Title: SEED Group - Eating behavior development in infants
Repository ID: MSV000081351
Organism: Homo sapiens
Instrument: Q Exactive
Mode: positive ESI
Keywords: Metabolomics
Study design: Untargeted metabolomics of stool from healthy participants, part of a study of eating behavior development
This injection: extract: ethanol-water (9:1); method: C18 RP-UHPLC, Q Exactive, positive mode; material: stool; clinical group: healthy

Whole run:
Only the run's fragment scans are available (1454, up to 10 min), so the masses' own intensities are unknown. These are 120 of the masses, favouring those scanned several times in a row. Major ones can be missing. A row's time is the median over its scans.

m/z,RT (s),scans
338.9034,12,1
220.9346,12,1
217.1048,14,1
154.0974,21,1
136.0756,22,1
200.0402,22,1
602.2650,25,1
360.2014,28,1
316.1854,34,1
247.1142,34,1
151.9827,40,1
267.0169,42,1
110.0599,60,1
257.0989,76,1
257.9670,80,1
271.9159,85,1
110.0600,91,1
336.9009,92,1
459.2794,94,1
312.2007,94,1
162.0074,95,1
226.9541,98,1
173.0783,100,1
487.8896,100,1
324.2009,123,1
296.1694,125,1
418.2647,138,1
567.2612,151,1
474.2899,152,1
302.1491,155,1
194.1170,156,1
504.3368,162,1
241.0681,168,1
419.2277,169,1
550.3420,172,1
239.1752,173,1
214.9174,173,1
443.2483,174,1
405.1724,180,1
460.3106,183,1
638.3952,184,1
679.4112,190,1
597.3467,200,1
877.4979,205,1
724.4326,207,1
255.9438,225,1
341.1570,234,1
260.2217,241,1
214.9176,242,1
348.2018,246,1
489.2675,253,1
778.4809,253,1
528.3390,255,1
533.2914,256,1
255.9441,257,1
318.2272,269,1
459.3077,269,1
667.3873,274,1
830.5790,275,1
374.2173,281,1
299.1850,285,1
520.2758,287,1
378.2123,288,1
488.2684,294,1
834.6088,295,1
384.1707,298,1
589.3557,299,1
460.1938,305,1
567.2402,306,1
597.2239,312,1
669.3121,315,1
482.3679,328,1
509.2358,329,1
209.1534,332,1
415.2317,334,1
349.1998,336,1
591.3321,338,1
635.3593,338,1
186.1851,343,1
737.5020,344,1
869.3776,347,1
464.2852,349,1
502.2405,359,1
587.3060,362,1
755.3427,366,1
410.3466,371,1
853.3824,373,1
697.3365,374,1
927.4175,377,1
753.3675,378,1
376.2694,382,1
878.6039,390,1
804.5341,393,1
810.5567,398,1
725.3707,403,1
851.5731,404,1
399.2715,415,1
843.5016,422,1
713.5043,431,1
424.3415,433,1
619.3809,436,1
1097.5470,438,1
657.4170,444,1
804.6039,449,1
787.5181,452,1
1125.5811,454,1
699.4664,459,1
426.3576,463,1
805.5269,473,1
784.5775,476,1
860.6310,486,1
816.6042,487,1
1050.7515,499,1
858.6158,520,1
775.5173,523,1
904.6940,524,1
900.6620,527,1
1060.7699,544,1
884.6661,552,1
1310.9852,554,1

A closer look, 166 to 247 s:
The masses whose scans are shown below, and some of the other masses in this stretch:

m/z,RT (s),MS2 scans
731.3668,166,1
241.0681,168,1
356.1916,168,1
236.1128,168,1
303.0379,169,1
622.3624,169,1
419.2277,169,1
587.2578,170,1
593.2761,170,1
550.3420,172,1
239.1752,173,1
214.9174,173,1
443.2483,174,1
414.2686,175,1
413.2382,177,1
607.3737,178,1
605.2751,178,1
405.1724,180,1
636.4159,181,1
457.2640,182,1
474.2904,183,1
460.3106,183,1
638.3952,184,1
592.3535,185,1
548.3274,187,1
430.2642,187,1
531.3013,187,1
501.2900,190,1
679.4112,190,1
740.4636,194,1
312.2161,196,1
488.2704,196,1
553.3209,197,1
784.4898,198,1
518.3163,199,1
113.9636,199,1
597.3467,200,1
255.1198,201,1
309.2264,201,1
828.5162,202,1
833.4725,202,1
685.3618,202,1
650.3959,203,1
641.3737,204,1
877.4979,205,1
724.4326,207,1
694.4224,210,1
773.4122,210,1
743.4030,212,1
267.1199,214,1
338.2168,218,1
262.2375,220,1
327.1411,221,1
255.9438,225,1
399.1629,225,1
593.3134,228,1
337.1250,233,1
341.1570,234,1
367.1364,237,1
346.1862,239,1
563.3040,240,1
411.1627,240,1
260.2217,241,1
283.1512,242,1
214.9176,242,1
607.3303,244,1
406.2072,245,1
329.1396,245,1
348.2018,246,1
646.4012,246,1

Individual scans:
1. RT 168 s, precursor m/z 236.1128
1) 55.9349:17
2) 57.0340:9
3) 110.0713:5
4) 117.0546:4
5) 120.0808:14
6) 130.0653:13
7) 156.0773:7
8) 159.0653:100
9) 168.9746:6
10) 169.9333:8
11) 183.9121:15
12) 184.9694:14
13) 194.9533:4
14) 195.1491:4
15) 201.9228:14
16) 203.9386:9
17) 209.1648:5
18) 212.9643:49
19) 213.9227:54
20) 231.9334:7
Tentatively triacetin, CC(=O)OCC(COC(C)=O)OC(C)=O (C9H14O6, [M+NH4]+). Some main peaks are unassigned, so the spectrum may be mixed.

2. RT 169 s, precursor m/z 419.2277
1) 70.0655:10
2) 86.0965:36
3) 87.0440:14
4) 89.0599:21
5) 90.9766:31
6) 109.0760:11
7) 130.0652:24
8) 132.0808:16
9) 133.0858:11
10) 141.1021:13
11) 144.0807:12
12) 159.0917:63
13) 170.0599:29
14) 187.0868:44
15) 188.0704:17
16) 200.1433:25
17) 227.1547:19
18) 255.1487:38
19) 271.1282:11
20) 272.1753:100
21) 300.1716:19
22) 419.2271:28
Tentatively CCC(C)C(NC(=O)C(N)Cc1c[nH]c2ccccc12)C(=O)NC(C(=O)O)C(C)O or a related isomer (C21H30N4O5, [M+H]+).
Peaks: 70.0655: C4H8N+ | 86.0965: C5H12N+ | 87.0440: C4H7O2+ | 109.0760: C6H9N2+ | 130.0652: C9H8N+ | 132.0808: C9H10N+ | 141.1021: C7H13N2O+ | 144.0807: C10H10N+ | 159.0917: C10H11N2+ | 170.0599: C11H8NO+ | 187.0868: C11H11N2O+ | 188.0704: C11H10NO2+ | 200.1433: C14H18N+ | 227.1547: C15H19N2+ | 255.1487: C16H19N2O+ | 271.1282: C12H19N2O5+ | 272.1753: C16H22N3O+ | 300.1716: C17H22N3O2+ | 419.2271: C21H31N4O5+ precursor

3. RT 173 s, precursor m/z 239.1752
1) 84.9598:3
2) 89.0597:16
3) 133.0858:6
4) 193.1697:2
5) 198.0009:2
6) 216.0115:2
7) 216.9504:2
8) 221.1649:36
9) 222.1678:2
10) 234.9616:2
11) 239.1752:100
Ion formula C13H23N2O2+; adduct and structure open.
Peaks: 193.1697: C12H21N2+ | 221.1649: C13H21N2O+ | 239.1752: C13H23N2O2+ precursor

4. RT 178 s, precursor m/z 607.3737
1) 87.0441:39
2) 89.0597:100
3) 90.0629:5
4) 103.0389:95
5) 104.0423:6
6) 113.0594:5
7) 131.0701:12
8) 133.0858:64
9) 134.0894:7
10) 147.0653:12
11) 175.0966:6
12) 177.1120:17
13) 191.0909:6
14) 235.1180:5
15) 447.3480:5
Ion C26H56NO14+, likely [M+NH4]+ of C26H52O14; structure open. The selected precursor is its M+1 isotope peak.

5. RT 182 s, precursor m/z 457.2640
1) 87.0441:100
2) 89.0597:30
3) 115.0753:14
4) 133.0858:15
Ion formula C20H41O11+; adduct and structure open. Class: Organooxygen compounds.
Peaks: 87.0441: C4H7O2+ | 89.0597: C4H9O2+ | 115.0753: C6H11O2+

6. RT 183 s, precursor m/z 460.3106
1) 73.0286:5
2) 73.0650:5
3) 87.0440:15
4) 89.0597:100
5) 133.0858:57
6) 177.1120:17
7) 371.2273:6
Ion C20H46NO10+, likely [M+NH4]+ of C20H42O10; structure open. Class: Organooxygen compounds.
Chance of each structure for C20H42O10 [M+NH4]+: OCCOCCOCCOCCOCCCCOCCOCCOCCOCCO: 0.48 | PEG-10EO, CCOCCOCCOCCOCCOCCOCCOCCOCCOCCO: 0.08 | something else: 0.44
Peaks: 73.0286: C3H5O2+ | 73.0650: C4H9O+ | 87.0440: C4H7O2+ | 89.0597: C4H9O2+ | 177.1120: C8H17O4+ | 371.2273: C16H35O9+

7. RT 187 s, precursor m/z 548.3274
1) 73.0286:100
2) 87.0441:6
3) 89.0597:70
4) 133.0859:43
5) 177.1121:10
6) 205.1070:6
Ion C23H50NO13+, likely [M+NH4]+ of C23H46O13; structure open. Class: Carboxylic acids and derivatives.
Chance of each structure for C23H46O13 [M+NH4]+: O=COCCOCCOCCOCCOCCOCCOCCOCCOCCOCCOCCO (in silico): 0.20 | something else: 0.80
Peaks: 73.0286: C3H5O2+ | 87.0441: C4H7O2+ | 89.0597: C4H9O2+ | 177.1121: C8H17O4+ | 205.1070: C9H17O5+

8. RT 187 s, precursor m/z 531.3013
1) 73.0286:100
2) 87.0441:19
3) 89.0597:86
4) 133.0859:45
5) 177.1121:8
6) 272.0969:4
Appears at about the same time as scan 7, and the two masses fit one molecule, C23H46O13, as [M+NH4]+ there and [M+H]+ here. That would make the ion C23H47O13+.
Chance of each structure for C23H46O13 [M+H]+: O=C(O)CCOCCOCCOCCOCCOCCOCCOCCOCCOCCOCCO: 0.07 | COC(=O)COCCOCCOCCOCCOCCOCCOCCOCCOCCOCCO: 0.05 | something else: 0.88
Peaks: 73.0286: C3H5O2+ | 87.0441: C4H7O2+ | 89.0597: C4H9O2+ | 177.1121: C8H17O4+

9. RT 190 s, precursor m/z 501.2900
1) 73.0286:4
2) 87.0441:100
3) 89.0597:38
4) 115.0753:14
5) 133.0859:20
Ion formula C22H45O12+; adduct and structure open.
Peaks: 73.0286: C3H5O2+ | 87.0441: C4H7O2+ | 89.0597: C4H9O2+ | 115.0753: C6H11O2+

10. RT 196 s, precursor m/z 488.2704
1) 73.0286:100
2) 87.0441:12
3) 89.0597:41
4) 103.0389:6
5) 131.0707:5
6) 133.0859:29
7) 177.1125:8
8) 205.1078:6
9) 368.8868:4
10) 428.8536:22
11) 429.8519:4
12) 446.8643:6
Ion formula probably C20H42NO12+.
Chance of each structure for C20H38O12 [M+NH4]+: O=COCCOCCOCCOCCOCCOCCOCCOCCOCCOC=O (in silico): 0.12 | O=C(O)CCOCCOCCOCCOCCOCCOCCOCCOCCC(=O)O: 0.07 | something else: 0.81
Peaks: 73.0286: C3H5O2+ | 87.0441: C4H7O2+ | 89.0597: C4H9O2+ | 103.0389: C4H7O3+ | 131.0707: C6H11O3+ | 177.1125: C8H17O4+ | 205.1078: C9H17O5+

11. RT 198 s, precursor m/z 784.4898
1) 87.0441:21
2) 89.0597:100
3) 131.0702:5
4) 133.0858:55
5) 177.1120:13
[M+NH4]+ of C34H70O18, probably HO-PEG17-OH, OCCOCCOCCOCCOCCOCCOCCOCCOCCOCCOCCOCCOCCOCCOCCOCCOCCO.
Chance of each structure for C34H70O18 [M+NH4]+: HO-PEG17-OH, OCCOCCOCCOCCOCCOCCOCCOCCOCCOCCOCCOCCOCCOCCOCCOCCOCCO: 0.87 | something else: 0.13
Peaks: 87.0441: C4H7O2+ | 89.0597: C4H9O2+ (piece *CCOCCO) | 131.0702: C6H11O3+ | 177.1120: C8H17O4+ (piece *CCOCCOCCOCCO)

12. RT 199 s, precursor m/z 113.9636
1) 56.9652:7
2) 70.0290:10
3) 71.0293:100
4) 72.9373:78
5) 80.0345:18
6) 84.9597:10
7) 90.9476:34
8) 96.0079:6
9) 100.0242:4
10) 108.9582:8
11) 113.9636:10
No confident match or formula.

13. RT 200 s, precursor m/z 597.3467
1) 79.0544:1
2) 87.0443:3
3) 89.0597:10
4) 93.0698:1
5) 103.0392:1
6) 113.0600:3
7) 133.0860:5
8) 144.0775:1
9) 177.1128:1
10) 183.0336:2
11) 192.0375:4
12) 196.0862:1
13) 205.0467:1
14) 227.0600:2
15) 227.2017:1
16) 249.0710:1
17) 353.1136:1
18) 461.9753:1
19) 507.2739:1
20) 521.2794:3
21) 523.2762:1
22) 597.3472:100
Small ions: 113.0600 C6H9O2+, 103.0392 C4H7O3+, 93.0698 C7H9+, 89.0597 C4H9O2+, 87.0443 C4H7O2+, 79.0544 C6H7+.

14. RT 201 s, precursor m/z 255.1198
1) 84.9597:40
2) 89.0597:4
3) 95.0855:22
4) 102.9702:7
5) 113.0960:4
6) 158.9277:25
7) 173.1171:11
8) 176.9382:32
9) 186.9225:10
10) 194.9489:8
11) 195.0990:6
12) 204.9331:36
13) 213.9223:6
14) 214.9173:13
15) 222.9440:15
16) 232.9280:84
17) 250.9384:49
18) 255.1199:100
Likely inorganic or metal-containing ion.

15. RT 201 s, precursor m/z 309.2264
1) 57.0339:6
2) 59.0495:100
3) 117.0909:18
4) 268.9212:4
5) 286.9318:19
Ion C15H33O6+, likely [M+H]+ of C15H32O6; structure open. Class: Organooxygen compounds.
Chance of each structure for C15H32O6 [M+H]+: PPG (5), CC(O)COC(C)COC(C)COC(C)COC(C)CO: 0.28 | CC(O)COCC(C)OC(C)COCC(C)OC(C)CO: 0.08 | CC(O)COC(C)COCC(C)OCC(C)OCC(C)O: 0.04 | OCCCOCCCOCCCOCCCOCCCO: 0.03 | something else: 0.57
Peaks: 57.0339: C3H5O+ | 59.0495: C3H7O+ | 117.0909: C6H13O2+

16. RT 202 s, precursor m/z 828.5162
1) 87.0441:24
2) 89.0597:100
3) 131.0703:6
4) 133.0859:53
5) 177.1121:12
[M+NH4]+ of C36H74O19, probably OCCOCCOCCOCCOCCOCCOCCOCCOCCOCCOCCOCCOCCOCCOCCOCCOCCOCCO.
Chance of each structure for C36H74O19 [M+NH4]+: OCCOCCOCCOCCOCCOCCOCCOCCOCCOCCOCCOCCOCCOCCOCCOCCOCCOCCO: 0.70 | something else: 0.30
Peaks: 87.0441: C4H7O2+ | 89.0597: C4H9O2+ (piece *CCOCCO) | 131.0703: C6H11O3+ | 177.1121: C8H17O4+ (piece *CCOCCOCCOCCO)

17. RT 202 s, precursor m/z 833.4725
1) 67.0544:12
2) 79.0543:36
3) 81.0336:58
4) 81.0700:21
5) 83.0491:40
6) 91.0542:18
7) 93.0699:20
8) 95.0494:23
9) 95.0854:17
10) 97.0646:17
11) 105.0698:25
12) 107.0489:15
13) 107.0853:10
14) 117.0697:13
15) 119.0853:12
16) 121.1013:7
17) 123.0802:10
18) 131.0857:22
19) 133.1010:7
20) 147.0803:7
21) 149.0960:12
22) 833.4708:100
Appears at about the same time as scan 16, and together they fit one molecule, C36H74O19, as [M+NH4]+ there and [M+Na]+ here. Tentatively OCCOCCOCCOCCOCCOCCOCCOCCOCCOCCOCCOCCOCCOCCOCCOCCOCCOCCO (C36H74O19, [M+Na]+). Class: Organooxygen compounds. This ion alone may not settle the call.
Peaks: 67.0544: C5H7+ | 79.0543: C6H7+ | 81.0336: C5H5O+ | 81.0700: C6H9+ | 83.0491: C5H7O+ | 91.0542: C7H7+ | 93.0699: C7H9+ | 95.0494: C6H7O+ | 95.0854: C7H11+ | 97.0646: C6H9O+ | 105.0698: C8H9+ | 107.0489: C7H7O+ | 107.0853: C8H11+ | 117.0697: C9H9+ | 119.0853: C9H11+ | 121.1013: C9H13+ | 123.0802: C8H11O+ | 131.0857: C10H11+ | 147.0803: C10H11O+ | 149.0960: C10H13O+ | 833.4708: C36H74NaO19+ precursor

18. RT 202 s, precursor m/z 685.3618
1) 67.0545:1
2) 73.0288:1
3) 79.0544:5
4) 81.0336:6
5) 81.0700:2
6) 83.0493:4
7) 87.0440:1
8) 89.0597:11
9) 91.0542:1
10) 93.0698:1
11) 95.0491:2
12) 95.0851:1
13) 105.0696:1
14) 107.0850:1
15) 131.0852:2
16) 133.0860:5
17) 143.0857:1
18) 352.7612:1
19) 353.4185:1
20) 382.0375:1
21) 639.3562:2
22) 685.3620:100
Ion formula probably C29H58NaO16+. This ion alone may not settle the call.
Peaks: 67.0545: C5H7+ | 73.0288: C3H5O2+ | 79.0544: C6H7+ | 81.0336: C5H5O+ | 81.0700: C6H9+ | 83.0493: C5H7O+ | 87.0440: C4H7O2+ | 89.0597: C4H9O2+ | 91.0542: C7H7+ | 93.0698: C7H9+ | 95.0491: C6H7O+ | 95.0851: C7H11+ | 105.0696: C8H9+ | 107.0850: C8H11+ | 131.0852: C10H11+ | 143.0857: C11H11+ | 639.3562: C28H56NaO14+ | 685.3620: C29H58NaO16+ precursor

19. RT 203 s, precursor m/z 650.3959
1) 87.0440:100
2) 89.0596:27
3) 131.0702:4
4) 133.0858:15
[M+NH4]+ of C28H56O15, probably CC(=O)OCCOCCOCCOCCOCCOCCOCCOCCOCCOCCOCCOCCOCCO. Class: Carboxylic acids and derivatives.
Chance of each structure for C28H56O15 [M+NH4]+: CC(=O)OCCOCCOCCOCCOCCOCCOCCOCCOCCOCCOCCOCCOCCO: 0.75 | something else: 0.25
Peaks: 87.0440: C4H7O2+ | 89.0596: C4H9O2+ | 131.0702: C6H11O3+

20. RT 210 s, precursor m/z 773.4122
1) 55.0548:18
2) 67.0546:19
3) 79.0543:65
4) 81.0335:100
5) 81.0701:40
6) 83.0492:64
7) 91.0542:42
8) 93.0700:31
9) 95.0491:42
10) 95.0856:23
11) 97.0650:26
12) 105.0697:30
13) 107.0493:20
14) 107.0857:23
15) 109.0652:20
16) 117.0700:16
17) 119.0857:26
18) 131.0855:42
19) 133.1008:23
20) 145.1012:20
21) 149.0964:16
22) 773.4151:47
Ion formula probably C33H66NaO18+. This ion alone may not settle the call.
Peaks: 55.0548: C4H7+ | 67.0546: C5H7+ | 79.0543: C6H7+ | 81.0335: C5H5O+ | 81.0701: C6H9+ | 83.0492: C5H7O+ | 91.0542: C7H7+ | 93.0700: C7H9+ | 95.0491: C6H7O+ | 95.0856: C7H11+ | 97.0650: C6H9O+ | 105.0697: C8H9+ | 107.0493: C7H7O+ | 107.0857: C8H11+ | 109.0652: C7H9O+ | 117.0700: C9H9+ | 119.0857: C9H11+ | 131.0855: C10H11+ | 145.1012: C11H13+ | 149.0964: C10H13O+ | 773.4151: C33H66NaO18+ precursor

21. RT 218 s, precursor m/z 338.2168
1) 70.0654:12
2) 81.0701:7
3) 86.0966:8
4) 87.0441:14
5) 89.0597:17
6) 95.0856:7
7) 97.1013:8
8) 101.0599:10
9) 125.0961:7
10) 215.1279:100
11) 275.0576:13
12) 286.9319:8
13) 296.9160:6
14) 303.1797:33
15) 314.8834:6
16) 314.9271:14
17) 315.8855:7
Ion formula probably C15H32NO7+. This spectrum alone may not be enough to confirm it. Some main peaks are unassigned, so the spectrum may be mixed.

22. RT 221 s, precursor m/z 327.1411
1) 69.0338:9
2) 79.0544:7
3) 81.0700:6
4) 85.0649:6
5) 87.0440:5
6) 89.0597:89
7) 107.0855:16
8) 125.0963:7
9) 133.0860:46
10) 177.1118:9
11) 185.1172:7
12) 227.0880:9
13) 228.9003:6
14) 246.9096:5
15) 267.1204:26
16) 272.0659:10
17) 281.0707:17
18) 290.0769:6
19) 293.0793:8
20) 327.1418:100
Ion C14H24NaO7+, likely [M+Na]+ of C14H24O7; structure open.
Peaks: 69.0338: C4H5O+ | 79.0544: C6H7+ | 81.0700: C6H9+ | 85.0649: C5H9O+ | 87.0440: C4H7O2+ | 89.0597: C4H9O2+ | 107.0855: C8H11+ | 125.0963: C8H13O+ | 177.1118: C8H17O4+ | 185.1172: C10H17O3+ | 227.0880: C9H16NaO5+ | 267.1204: C12H20NaO5+ | 327.1418: C14H24NaO7+ precursor

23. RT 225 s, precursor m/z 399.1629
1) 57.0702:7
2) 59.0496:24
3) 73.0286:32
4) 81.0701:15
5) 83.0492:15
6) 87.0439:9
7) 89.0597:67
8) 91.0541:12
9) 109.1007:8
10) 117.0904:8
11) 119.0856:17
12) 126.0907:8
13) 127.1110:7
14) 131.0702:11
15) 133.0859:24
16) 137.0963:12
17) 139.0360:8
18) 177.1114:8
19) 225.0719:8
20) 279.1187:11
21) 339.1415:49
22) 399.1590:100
Mass differences fit C2H4O2 to 339.1415. Small ions: 137.0963 C9H13O+, 119.0856 C9H11+, 109.1007 C8H13+, 91.0541 C7H7+, 89.0597 C4H9O2+, 87.0439 C4H7O2+, 81.0701 C6H9+, 73.0286 C3H5O2+, 59.0496 C3H7O+, 57.0702 C4H9+.

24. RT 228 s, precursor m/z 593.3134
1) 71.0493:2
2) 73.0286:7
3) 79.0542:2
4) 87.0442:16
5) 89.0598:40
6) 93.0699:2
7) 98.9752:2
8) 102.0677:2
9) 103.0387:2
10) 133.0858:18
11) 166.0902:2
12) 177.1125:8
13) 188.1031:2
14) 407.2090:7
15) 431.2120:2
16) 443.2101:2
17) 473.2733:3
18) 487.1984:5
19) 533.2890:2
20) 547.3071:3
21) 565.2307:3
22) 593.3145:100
Ion C26H50NaO13+, likely [M+Na]+ of C26H50O13; structure open. This ion alone may not settle the call.
Peaks: 71.0493: C4H7O+ | 73.0286: C3H5O2+ | 79.0542: C6H7+ | 87.0442: C4H7O2+ | 89.0598: C4H9O2+ | 93.0699: C7H9+ | 103.0387: C4H7O3+ | 177.1125: C8H17O4+ | 431.2120: C17H35O12+ | 443.2101: C18H35O12+ | 547.3071: C25H48NaO11+ | 593.3145: C26H50NaO13+ precursor

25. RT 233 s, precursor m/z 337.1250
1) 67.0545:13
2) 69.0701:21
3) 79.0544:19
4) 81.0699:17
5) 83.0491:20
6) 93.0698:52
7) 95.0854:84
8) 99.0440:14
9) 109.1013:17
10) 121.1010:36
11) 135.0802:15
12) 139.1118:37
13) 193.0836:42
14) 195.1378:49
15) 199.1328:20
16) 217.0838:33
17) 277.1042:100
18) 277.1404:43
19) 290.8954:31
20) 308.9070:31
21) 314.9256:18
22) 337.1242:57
Ion C15H22NaO7+, likely [M+Na]+ of C15H22O7; structure open.
Peaks: 67.0545: C5H7+ | 69.0701: C5H9+ | 79.0544: C6H7+ | 81.0699: C6H9+ | 83.0491: C5H7O+ | 93.0698: C7H9+ | 95.0854: C7H11+ | 99.0440: C5H7O2+ | 109.1013: C8H13+ | 121.1010: C9H13+ | 135.0802: C9H11O+ | 139.1118: C9H15O+ | 193.0836: C9H14NaO3+ | 195.1378: C12H19O2+ | 199.1328: C11H19O3+ | 217.0838: C11H14NaO3+ | 277.1042: C13H18NaO5+ | 337.1242: C15H22NaO7+ precursor

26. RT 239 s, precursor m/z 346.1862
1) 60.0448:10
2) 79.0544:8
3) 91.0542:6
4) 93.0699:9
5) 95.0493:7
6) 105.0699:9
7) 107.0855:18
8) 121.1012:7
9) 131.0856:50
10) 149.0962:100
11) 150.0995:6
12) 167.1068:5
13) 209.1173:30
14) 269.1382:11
Ion formula C16H28NO7+; adduct and structure open. Class: Carboxylic acids and derivatives.
Peaks: 79.0544: C6H7+ | 91.0542: C7H7+ | 93.0699: C7H9+ | 95.0493: C6H7O+ | 105.0699: C8H9+ | 107.0855: C8H11+ | 121.1012: C9H13+ | 131.0856: C10H11+ | 149.0962: C10H13O+ | 167.1068: C10H15O2+ | 209.1173: C12H17O3+ | 269.1382: C14H21O5+

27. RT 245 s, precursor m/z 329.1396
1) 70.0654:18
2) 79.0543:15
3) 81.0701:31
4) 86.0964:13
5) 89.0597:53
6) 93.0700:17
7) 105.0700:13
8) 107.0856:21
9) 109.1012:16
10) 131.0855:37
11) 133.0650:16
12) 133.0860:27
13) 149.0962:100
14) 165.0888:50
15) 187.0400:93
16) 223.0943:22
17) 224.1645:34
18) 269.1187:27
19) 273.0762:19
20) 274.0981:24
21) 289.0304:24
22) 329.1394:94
Mass differences fit C4H8 to 273.0762, C2H4O2 to 269.1187. Small ions: 131.0855 C10H11+, 109.1012 C8H13+, 107.0856 C8H11+, 105.0700 C8H9+, 93.0700 C7H9+, 89.0597 C4H9O2+, 86.0964 C5H12N+, 81.0701 C6H9+, 79.0543 C6H7+, 70.0654 C4H8N+.

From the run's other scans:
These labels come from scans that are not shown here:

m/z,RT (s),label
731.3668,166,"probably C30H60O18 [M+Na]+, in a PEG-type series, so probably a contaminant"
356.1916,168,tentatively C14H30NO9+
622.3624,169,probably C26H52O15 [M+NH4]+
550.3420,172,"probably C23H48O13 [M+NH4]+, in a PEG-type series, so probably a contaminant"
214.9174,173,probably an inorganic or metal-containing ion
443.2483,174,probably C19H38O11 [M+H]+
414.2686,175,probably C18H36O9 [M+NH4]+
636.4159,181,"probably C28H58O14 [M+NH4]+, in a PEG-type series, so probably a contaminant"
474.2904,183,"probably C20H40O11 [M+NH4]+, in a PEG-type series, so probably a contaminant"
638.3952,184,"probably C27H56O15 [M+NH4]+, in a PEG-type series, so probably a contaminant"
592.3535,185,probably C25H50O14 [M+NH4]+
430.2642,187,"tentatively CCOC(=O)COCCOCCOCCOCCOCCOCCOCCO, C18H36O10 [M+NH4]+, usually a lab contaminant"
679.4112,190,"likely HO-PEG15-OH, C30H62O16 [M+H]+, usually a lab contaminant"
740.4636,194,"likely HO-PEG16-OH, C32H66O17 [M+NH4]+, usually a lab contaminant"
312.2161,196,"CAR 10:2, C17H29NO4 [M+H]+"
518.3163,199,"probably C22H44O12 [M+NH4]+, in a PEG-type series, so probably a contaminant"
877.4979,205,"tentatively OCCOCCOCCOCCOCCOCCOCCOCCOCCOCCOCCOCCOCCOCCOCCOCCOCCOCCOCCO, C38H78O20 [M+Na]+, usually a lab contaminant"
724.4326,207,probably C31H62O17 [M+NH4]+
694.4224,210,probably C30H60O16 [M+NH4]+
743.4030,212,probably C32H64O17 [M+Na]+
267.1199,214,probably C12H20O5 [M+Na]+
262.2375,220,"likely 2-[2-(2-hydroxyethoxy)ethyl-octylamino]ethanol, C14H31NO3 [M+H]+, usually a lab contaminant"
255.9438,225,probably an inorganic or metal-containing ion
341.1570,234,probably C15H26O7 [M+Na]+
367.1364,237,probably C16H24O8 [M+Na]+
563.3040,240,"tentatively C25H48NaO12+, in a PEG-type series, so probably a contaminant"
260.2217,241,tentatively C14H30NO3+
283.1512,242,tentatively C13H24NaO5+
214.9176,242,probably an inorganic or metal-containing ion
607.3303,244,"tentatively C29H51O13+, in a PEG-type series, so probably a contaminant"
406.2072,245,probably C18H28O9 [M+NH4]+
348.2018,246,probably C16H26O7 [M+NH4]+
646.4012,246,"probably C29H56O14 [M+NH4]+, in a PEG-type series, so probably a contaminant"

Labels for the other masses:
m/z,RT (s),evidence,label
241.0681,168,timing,probably [M+Na]+ of the molecule that gives 236.1128 (tentatively triacetin)
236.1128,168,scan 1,"tentatively triacetin, C9H14O6 [M+NH4]+ (the spectrum may be mixed)"
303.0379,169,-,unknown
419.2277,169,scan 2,"tentatively CCC(C)C(NC(=O)C(N)Cc1c[nH]c2ccccc12)C(=O)NC(C(=O)O)C(C)O or an isomer, C21H30N4O5 [M+H]+"
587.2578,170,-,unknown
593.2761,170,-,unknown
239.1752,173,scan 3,C13H23N2O2+
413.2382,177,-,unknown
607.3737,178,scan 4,perhaps an isotope peak of C26H56NO14+
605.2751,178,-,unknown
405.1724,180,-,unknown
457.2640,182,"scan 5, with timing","probably [M+H]+ of the molecule that gives 474.2904 (C20H40O11), in a PEG-type series, so probably a contaminant"
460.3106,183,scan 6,probably C20H42O10 [M+NH4]+
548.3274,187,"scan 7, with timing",probably [M+NH4]+ of the molecule that gives 531.3013 (C23H46O13)
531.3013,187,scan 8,probably C23H46O13 [M+H]+
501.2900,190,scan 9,C22H45O12+
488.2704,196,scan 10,tentatively C20H42NO12+
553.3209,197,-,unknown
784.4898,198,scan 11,"likely HO-PEG17-OH, C34H70O18 [M+NH4]+, usually a lab contaminant"
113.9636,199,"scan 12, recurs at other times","unknown (perhaps background, or a peak's tail)"
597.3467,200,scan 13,unknown
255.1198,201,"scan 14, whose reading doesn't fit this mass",unknown
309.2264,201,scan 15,probably C15H32O6 [M+H]+
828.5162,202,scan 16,"likely OCCOCCOCCOCCOCCOCCOCCOCCOCCOCCOCCOCCOCCOCCOCCOCCOCCOCCO, C36H74O19 [M+NH4]+, usually a lab contaminant"
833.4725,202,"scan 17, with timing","probably [M+Na]+ of the molecule that gives 828.5162 (C36H74O19), usually a lab contaminant"
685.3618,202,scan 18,tentatively C29H58NaO16+
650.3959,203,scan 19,"likely CC(=O)OCCOCCOCCOCCOCCOCCOCCOCCOCCOCCOCCOCCOCCO, C28H56O15 [M+NH4]+, usually a lab contaminant"
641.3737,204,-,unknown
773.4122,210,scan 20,tentatively C33H66NaO18+
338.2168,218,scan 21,tentatively C15H32NO7+ (the spectrum may be mixed)
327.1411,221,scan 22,probably C14H24O7 [M+Na]+
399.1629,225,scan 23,unknown
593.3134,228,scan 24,probably C26H50O13 [M+Na]+
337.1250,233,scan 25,probably C15H22O7 [M+Na]+
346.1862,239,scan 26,C16H28NO7+
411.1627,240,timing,probably [M+Na]+ of the molecule that gives 406.2072 (C18H28O9)
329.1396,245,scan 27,unknown

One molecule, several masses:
- At 168 s, 2 masses probably come from one molecule, tentatively triacetin (C9H14O6): 236.1128 [M+NH4]+ and 241.0681 [M+Na]+.
- At 183 s, 2 masses probably come from one molecule, C20H40O11, in a PEG-type series, so probably a contaminant: 474.2904 [M+NH4]+ and 457.2640 [M+H]+.
- At 187 s, 2 masses probably come from one molecule, C23H46O13: 531.3013 [M+H]+ and 548.3274 [M+NH4]+.
- At 202 s, 2 masses probably come from one molecule, likely OCCOCCOCCOCCOCCOCCOCCOCCOCCOCCOCCOCCOCCOCCOCCOCCOCCOCCO (C36H74O19), usually a lab contaminant: 828.5162 [M+NH4]+ and 833.4725 [M+Na]+.
- At 245 s, 2 masses probably come from one molecule, C18H28O9: 406.2072 [M+NH4]+ and 411.1627 [M+Na]+.